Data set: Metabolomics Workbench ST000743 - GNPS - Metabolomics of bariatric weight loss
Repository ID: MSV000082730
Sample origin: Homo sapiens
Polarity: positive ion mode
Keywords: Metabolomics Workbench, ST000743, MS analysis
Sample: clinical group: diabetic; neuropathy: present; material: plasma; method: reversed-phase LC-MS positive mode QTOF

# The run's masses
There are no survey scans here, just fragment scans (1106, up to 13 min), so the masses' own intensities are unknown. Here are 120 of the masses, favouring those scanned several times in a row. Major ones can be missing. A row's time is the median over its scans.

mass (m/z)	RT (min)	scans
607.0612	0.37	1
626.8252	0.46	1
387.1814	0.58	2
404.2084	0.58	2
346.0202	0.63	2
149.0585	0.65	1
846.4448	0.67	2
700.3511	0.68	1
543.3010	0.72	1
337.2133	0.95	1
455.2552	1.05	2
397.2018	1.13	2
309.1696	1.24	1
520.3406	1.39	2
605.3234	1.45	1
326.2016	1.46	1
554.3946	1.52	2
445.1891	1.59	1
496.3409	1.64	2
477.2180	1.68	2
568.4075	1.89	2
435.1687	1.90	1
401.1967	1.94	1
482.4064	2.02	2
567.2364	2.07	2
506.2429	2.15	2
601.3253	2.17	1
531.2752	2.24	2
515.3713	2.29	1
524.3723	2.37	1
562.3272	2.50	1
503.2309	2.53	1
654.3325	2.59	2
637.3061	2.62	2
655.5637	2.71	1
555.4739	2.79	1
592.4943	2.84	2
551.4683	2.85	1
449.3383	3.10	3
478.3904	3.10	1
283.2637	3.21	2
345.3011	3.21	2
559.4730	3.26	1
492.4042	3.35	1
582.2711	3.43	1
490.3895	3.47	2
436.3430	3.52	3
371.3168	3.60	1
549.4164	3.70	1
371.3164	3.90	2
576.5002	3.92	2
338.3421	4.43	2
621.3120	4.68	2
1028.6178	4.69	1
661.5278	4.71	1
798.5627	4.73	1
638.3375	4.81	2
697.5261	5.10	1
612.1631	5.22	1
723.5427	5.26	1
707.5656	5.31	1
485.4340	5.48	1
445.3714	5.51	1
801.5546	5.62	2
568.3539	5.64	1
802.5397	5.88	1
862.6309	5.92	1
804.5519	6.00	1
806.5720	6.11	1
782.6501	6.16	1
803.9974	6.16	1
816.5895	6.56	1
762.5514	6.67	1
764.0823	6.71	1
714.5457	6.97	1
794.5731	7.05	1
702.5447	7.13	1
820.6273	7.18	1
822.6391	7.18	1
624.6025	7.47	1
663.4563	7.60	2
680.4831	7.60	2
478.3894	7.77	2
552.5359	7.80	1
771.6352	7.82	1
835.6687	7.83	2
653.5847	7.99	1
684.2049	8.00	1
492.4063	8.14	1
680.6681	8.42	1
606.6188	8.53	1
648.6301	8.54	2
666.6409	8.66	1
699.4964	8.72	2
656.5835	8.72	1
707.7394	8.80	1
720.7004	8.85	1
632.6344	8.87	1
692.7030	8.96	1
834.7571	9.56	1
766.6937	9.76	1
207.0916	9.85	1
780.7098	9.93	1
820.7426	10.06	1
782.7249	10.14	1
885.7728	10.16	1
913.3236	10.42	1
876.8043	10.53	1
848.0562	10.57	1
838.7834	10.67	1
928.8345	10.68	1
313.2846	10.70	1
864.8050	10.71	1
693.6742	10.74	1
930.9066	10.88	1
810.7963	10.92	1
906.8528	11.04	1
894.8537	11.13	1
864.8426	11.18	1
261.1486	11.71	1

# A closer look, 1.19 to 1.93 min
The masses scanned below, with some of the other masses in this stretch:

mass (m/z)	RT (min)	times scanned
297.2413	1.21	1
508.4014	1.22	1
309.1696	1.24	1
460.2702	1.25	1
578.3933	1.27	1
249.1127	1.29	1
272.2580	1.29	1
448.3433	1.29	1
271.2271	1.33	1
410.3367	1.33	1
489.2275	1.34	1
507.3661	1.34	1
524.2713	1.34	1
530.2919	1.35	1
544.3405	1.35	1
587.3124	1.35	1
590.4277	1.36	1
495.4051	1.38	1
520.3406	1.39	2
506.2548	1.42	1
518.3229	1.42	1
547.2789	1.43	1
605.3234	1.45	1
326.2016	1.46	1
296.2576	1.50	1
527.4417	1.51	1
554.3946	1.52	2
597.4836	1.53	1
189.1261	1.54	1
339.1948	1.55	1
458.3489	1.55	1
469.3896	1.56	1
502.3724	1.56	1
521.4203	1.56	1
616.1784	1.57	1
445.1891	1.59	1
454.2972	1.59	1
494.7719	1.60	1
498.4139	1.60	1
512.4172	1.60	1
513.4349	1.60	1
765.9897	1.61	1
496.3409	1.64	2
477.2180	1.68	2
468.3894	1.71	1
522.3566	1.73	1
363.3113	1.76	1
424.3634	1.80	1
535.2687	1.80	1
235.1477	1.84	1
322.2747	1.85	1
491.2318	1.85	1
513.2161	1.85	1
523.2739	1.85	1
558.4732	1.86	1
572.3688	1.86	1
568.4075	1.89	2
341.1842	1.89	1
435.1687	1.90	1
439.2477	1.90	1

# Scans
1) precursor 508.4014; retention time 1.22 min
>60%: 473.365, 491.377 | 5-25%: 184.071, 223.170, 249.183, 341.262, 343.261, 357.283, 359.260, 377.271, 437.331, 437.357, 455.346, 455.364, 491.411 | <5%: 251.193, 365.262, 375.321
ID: Best ion formula, uncertain: C30H54NO5+.

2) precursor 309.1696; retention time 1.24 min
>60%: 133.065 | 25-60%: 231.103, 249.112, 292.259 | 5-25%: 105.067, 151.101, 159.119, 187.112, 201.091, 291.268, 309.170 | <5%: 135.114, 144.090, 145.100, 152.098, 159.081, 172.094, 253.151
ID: Formula candidates: C17H25O5+, score 0.42.

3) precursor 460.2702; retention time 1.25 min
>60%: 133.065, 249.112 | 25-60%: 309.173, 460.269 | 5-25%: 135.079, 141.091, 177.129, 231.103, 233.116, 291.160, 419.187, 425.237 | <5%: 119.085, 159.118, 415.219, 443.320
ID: Composition C26H38NO6+; not identified further.
Peak formulas, by exact mass:
  119.085 C9H11+
  133.065 C9H9O+
  141.091 C8H13O2+
  231.103 C17H13N+•
  233.116 C14H17O3+
  249.112 C14H17O4+
  291.160 C17H23O4+
  309.173 C20H23NO2+•
  460.269 precursor

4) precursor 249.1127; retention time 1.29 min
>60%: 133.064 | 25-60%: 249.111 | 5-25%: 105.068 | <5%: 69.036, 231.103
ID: Composition C14H17O4+; not identified further.
Peak formulas, by exact mass:
  133.064 C9H9O+
  249.111 precursor

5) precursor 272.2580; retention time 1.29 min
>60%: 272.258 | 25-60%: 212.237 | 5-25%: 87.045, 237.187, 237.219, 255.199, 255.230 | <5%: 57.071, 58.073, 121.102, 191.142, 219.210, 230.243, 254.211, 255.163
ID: Best ion formula, uncertain: C16H34NO2+. A better scan would help confirm this.

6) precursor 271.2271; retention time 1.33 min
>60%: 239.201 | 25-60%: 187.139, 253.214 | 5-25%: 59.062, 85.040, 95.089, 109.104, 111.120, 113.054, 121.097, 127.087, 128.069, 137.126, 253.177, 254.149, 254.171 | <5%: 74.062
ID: Precursor loses H2O to 253.214, CH4O to 239.201.

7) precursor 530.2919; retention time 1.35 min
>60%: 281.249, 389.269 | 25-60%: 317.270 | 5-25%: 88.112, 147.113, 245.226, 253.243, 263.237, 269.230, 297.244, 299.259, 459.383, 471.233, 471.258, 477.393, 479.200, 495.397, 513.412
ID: Precursor loses C2H8NO4P to 389.269. Fragments with one fitting formula: 88.112 C5H14N+.

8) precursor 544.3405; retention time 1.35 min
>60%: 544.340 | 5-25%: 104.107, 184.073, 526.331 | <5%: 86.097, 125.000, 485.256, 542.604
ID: Lipid: LPC 20:4 (C28H50NO7P, [M+H]+).
Peak formulas, by exact mass:
  86.097 C5H12N+
  104.107 C5H14NO+
  125.000 C2H6O4P+
  184.073 C5H15NO4P+
  526.331 C28H49NO6P+ (H2O lost)
  544.340 precursor

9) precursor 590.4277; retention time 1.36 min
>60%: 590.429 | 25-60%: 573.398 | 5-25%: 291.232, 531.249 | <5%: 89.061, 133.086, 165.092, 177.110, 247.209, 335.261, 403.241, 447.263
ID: Tentatively CCCCCCCCCc1ccc(OCCOCCOCCOCCOCCOCCOCCOCCO)cc1 (C31H56O9, [M+NH4]+). A better scan would help confirm this.
Peak formulas, by exact mass:
  291.232 C19H31O2+
  573.398 C31H57O9+ (NH3 lost)
  590.429 precursor
Possible structures for C31H56O9 [M+NH4]+ (probability):
  0.56 CCCCCCCCCc1ccc(OCCOCCOCCOCCOCCOCCOCCOCCO)cc1
  0.03 CCCCC(CCCC)c1ccc(OCCOCCOCCOCCOCCOCCOCCOCCO)cc1
  0.41 something else

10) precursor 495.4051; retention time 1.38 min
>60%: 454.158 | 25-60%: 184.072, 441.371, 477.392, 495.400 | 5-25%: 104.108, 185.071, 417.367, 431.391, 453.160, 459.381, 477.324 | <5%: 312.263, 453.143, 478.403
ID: Best ion formula, uncertain: C30H55O5+. A better scan would help confirm this.

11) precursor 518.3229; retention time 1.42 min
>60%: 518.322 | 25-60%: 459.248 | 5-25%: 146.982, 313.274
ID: A weak lead: LPC 16:0, C24H50NO7P, [M+Na]+.
Peak formulas, by exact mass:
  146.982 C2H5NaO4P+
  313.274 C19H37O3+
  459.248 C21H41NaO7P+ (C3H9N lost)
  518.322 precursor

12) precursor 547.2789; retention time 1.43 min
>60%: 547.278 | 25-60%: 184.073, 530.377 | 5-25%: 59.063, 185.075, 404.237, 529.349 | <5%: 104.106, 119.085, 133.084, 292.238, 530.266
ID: Fragments with one fitting formula: 119.085 C9H11+, 104.106 C5H14NO+.

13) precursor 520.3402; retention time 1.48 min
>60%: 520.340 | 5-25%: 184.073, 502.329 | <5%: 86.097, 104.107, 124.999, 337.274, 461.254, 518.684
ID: Fragments are those of a lysophosphatidylcholine. Mass fits LPC 18:2, C26H50NO7P, as [M+H]+.
Peak formulas, by exact mass:
  104.107 C5H14NO+
  124.999 C2H6O4P+
  184.073 C5H15NO4P+
  502.329 C26H49NO6P+ (H2O lost)
  520.340 precursor

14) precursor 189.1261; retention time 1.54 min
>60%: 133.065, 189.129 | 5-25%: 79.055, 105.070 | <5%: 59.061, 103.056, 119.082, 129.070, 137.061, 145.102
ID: Fragments with one fitting formula: 129.070 C10H9+, 105.070 C8H9+, 79.055 C6H7+.

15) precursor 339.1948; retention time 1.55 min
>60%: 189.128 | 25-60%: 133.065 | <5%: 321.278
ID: Composition C22H27O3+; not identified further.
Peak formulas, by exact mass:
  133.065 C9H9O+
  189.128 C13H17O+

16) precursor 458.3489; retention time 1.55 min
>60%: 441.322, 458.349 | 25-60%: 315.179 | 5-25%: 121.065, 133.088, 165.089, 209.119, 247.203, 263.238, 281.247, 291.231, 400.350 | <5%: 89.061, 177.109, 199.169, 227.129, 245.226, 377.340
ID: Likely formula C25H44O6 ([M+NH4]+, ion C25H48NO6+). Class: Benzene and substituted derivatives.
Peak formulas, by exact mass:
  121.065 C8H9O+
  263.238 C18H31O+
  281.247 C18H33O2+
  315.179 C16H27O6+
  441.322 C25H45O6+ (NH3 lost)
  458.349 precursor
Possible structures for C25H44O6 [M+NH4]+ (probability):
  0.50 CCCCCCC(C)(C)c1ccc(OCCOCCOCCOCCOCCO)cc1
  0.06 CCCCCCCCCc1ccc(OCCOCCOCCOCCOCCO)cc1
  0.04 CCC(C)CCC(CC)c1ccc(OCCOCCOCCOCCOCCO)cc1
  0.04 CCCCCC(C)(CC)c1ccc(OCCOCCOCCOCCOCCO)cc1
  0.36 something else

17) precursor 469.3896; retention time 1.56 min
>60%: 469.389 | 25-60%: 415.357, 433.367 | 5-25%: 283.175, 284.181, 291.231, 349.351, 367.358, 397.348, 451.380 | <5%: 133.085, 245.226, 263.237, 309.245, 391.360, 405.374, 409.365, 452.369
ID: Likely formula C28H52O5 ([M+H]+, ion C28H53O5+).
Peak formulas, by exact mass:
  367.358 C24H47O2+
  397.348 C28H45O+
  405.374 C27H49O2+ (CH2O2 + H2O lost)
  415.357 C28H47O2+ (3 H2O lost)
  433.367 C28H49O3+ (2 H2O lost)
  451.380 C28H51O4+ (H2O lost)
  469.389 precursor

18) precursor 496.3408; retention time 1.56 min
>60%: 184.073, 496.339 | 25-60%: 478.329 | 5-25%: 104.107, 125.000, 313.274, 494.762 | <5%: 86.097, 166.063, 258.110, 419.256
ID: Fragments are those of a lysophosphatidylcholine. Mass fits LPC 16:0, C24H50NO7P, as [M+H]+. The spectrum gives chain length, not branching or attachment site.
Peak formulas, by exact mass:
  86.097 C5H12N+
  104.107 C5H14NO+
  125.000 C2H6O4P+
  166.063 C5H13NO3P+
  184.073 C5H15NO4P+
  258.110 C8H21NO6P+
  313.274 C19H37O3+
  419.256 C21H40O6P+
  478.329 C24H49NO6P+ (H2O lost)
  496.339 precursor

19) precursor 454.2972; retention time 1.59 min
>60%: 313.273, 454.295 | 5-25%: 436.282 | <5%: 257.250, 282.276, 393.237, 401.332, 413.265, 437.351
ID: A weak lead: LPE 16:0, C21H44NO7P, [M+H]+.
Peak formulas, by exact mass:
  313.273 C19H37O3+
  393.237 C19H38O6P+ (C2H7NO lost)
  436.282 C21H43NO6P+ (H2O lost)
  454.295 precursor

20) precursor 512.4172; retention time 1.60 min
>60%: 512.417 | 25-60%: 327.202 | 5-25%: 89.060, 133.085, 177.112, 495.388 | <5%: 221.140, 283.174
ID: Likely formula C26H54O8 ([M+NH4]+, ion C26H58NO8+). Class: Organooxygen compounds.
Peak formulas, by exact mass:
  89.060 C4H9O2+
  133.085 C6H13O3+
  177.112 C8H17O4+
  327.202 C14H31O8+
  495.388 C26H55O8+ (NH3 lost)
  512.417 precursor
Possible structures for C26H54O8 [M+NH4]+ (probability):
  0.18 Dodecylheptaglycol, CCCCCCCCCCCCOCCOCCOCCOCCOCCOCCOCCO
  0.07 CCCCCCCCCCC(C)OCCOCCOCCOCCOCCOCCOCCO (in silico)
  0.06 CCCCCCCC(CCCC)OCCOCCOCCOCCOCCOCCOCCO
  0.69 something else

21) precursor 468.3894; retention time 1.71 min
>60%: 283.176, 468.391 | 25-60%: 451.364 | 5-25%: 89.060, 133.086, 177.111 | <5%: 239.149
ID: Likely formula C24H50O7 ([M+NH4]+, ion C24H54NO7+). Class: Organooxygen compounds.
Peak formulas, by exact mass:
  283.176 C12H27O7+
  451.364 C24H51O7+ (NH3 lost)
  468.391 precursor
Possible structures for C24H50O7 [M+NH4]+ (probability):
  0.45 Hexaethylene glycol monododecyl ether, CCCCCCCCCCCCOCCOCCOCCOCCOCCOCCO
  0.04 CCCCCCCCCCC(C)OCCOCCOCCOCCOCCOCCO (in silico)
  0.03 CCCCCCCC(CCCC)OCCOCCOCCOCCOCCOCCO
  0.48 something else

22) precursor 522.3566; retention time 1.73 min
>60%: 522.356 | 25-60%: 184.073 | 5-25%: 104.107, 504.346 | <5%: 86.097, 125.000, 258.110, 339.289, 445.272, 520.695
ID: LPC 18:1, C26H52NO7P, [M+H]+; lysophosphatidylcholine by its class-specific fragments.
Peak formulas, by exact mass:
  104.107 C5H14NO+
  125.000 C2H6O4P+
  184.073 C5H15NO4P+
  339.289 C21H39O3+
  504.346 C26H51NO6P+ (H2O lost)
  522.356 precursor

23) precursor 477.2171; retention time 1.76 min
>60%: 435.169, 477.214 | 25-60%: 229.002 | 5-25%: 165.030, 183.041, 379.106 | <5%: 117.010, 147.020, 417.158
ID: Best ion formula, uncertain: C22H39O7P2+. Class: Benzene and substituted derivatives.
Peak formulas, by exact mass:
  165.030 C5H10O4P+
  229.002 C5H11O6P2+
  379.106 C15H25O7P2+ (C7H14 lost)
  417.158 C19H31O6P2+ (C3H8O lost)
  435.169 C19H33O7P2+ (C3H6 lost)
  477.214 precursor

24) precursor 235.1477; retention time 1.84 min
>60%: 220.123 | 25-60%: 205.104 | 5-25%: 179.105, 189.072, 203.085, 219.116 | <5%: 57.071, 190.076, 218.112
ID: Best ion formula, uncertain: C18H19+. Possibly formed in the source.
Peak formulas, by exact mass:
  219.116 C17H15+ (CH4 lost)
  220.123 C17H16+•

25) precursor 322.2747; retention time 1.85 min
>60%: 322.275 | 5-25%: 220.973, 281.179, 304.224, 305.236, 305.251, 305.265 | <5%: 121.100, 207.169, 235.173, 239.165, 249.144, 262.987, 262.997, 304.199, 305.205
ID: Best ion formula, uncertain: C20H36NO2+.

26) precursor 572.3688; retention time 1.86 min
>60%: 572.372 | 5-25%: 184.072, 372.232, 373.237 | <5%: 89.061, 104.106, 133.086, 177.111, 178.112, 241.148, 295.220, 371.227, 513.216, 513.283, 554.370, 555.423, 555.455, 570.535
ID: Best ion formula, uncertain: C30H55NO7P+. A better scan would help confirm this.

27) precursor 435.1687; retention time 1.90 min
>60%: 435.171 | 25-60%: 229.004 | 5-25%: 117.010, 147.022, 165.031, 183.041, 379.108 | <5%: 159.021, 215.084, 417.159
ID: Likely formula C19H32O7P2 ([M+H]+, ion C19H33O7P2+).
Peak formulas, by exact mass:
  159.021 C6H8O3P+
  165.031 C5H10O4P+
  379.108 C15H25O7P2+ (C4H8 lost)
  417.159 C19H31O6P2+ (H2O lost)
  435.171 precursor
Possible structures for C19H32O7P2 [M+H]+ (probability):
  0.20 CC(C)(C)c1ccc(OP2OCC(CO)(COP(O)O)CO2)c(C(C)(C)C)c1 (in silico)
  0.80 something else

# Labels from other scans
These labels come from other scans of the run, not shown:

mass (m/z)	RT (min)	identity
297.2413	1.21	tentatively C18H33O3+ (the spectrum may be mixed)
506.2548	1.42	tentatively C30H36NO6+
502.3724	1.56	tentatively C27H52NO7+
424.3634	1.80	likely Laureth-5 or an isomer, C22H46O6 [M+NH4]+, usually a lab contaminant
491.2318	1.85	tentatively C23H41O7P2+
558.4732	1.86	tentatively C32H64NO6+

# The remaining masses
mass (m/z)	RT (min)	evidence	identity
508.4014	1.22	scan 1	tentatively C30H54NO5+
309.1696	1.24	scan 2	unlabelled
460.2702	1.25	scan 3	C26H38NO6+
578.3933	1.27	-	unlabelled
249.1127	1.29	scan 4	C14H17O4+
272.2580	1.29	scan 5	tentatively C16H34NO2+
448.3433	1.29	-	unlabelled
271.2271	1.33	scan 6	unlabelled
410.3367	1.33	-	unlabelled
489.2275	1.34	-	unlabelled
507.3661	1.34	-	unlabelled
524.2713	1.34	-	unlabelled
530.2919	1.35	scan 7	unlabelled
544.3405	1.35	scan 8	LPC 20:4, C28H50NO7P [M+H]+
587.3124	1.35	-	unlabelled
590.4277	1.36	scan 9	tentatively CCCCCCCCCc1ccc(OCCOCCOCCOCCOCCOCCOCCOCCO)cc1, C31H56O9 [M+NH4]+, usually a lab contaminant
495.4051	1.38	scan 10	tentatively C30H55O5+
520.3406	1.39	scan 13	LPC 18:2, C26H50NO7P [M+H]+
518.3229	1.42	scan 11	tentatively LPC 16:0, C24H50NO7P [M+Na]+
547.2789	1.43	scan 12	unlabelled
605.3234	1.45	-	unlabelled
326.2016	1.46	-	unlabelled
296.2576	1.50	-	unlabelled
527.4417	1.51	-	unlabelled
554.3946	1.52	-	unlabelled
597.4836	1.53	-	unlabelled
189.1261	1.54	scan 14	unlabelled
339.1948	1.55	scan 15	C22H27O3+
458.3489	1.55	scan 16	probably C25H44O6 [M+NH4]+
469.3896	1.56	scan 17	probably C28H52O5 [M+H]+
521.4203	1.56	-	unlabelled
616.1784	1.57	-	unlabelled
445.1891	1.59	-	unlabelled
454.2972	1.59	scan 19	tentatively LPE 16:0, C21H44NO7P [M+H]+
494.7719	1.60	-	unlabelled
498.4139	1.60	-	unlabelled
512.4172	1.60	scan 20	probably C26H54O8 [M+NH4]+
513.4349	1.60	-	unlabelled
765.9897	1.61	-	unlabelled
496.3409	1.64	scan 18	LPC 16:0, C24H50NO7P [M+H]+
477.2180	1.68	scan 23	tentatively C22H39O7P2+
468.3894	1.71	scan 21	probably C24H50O7 [M+NH4]+
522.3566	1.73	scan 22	LPC 18:1, C26H52NO7P [M+H]+
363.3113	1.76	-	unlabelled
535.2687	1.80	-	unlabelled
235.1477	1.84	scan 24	tentatively C18H19+
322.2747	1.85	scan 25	tentatively C20H36NO2+
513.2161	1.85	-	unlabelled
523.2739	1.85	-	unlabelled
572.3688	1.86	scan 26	tentatively C30H55NO7P+
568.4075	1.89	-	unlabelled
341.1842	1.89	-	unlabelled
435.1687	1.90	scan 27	probably C19H32O7P2 [M+H]+
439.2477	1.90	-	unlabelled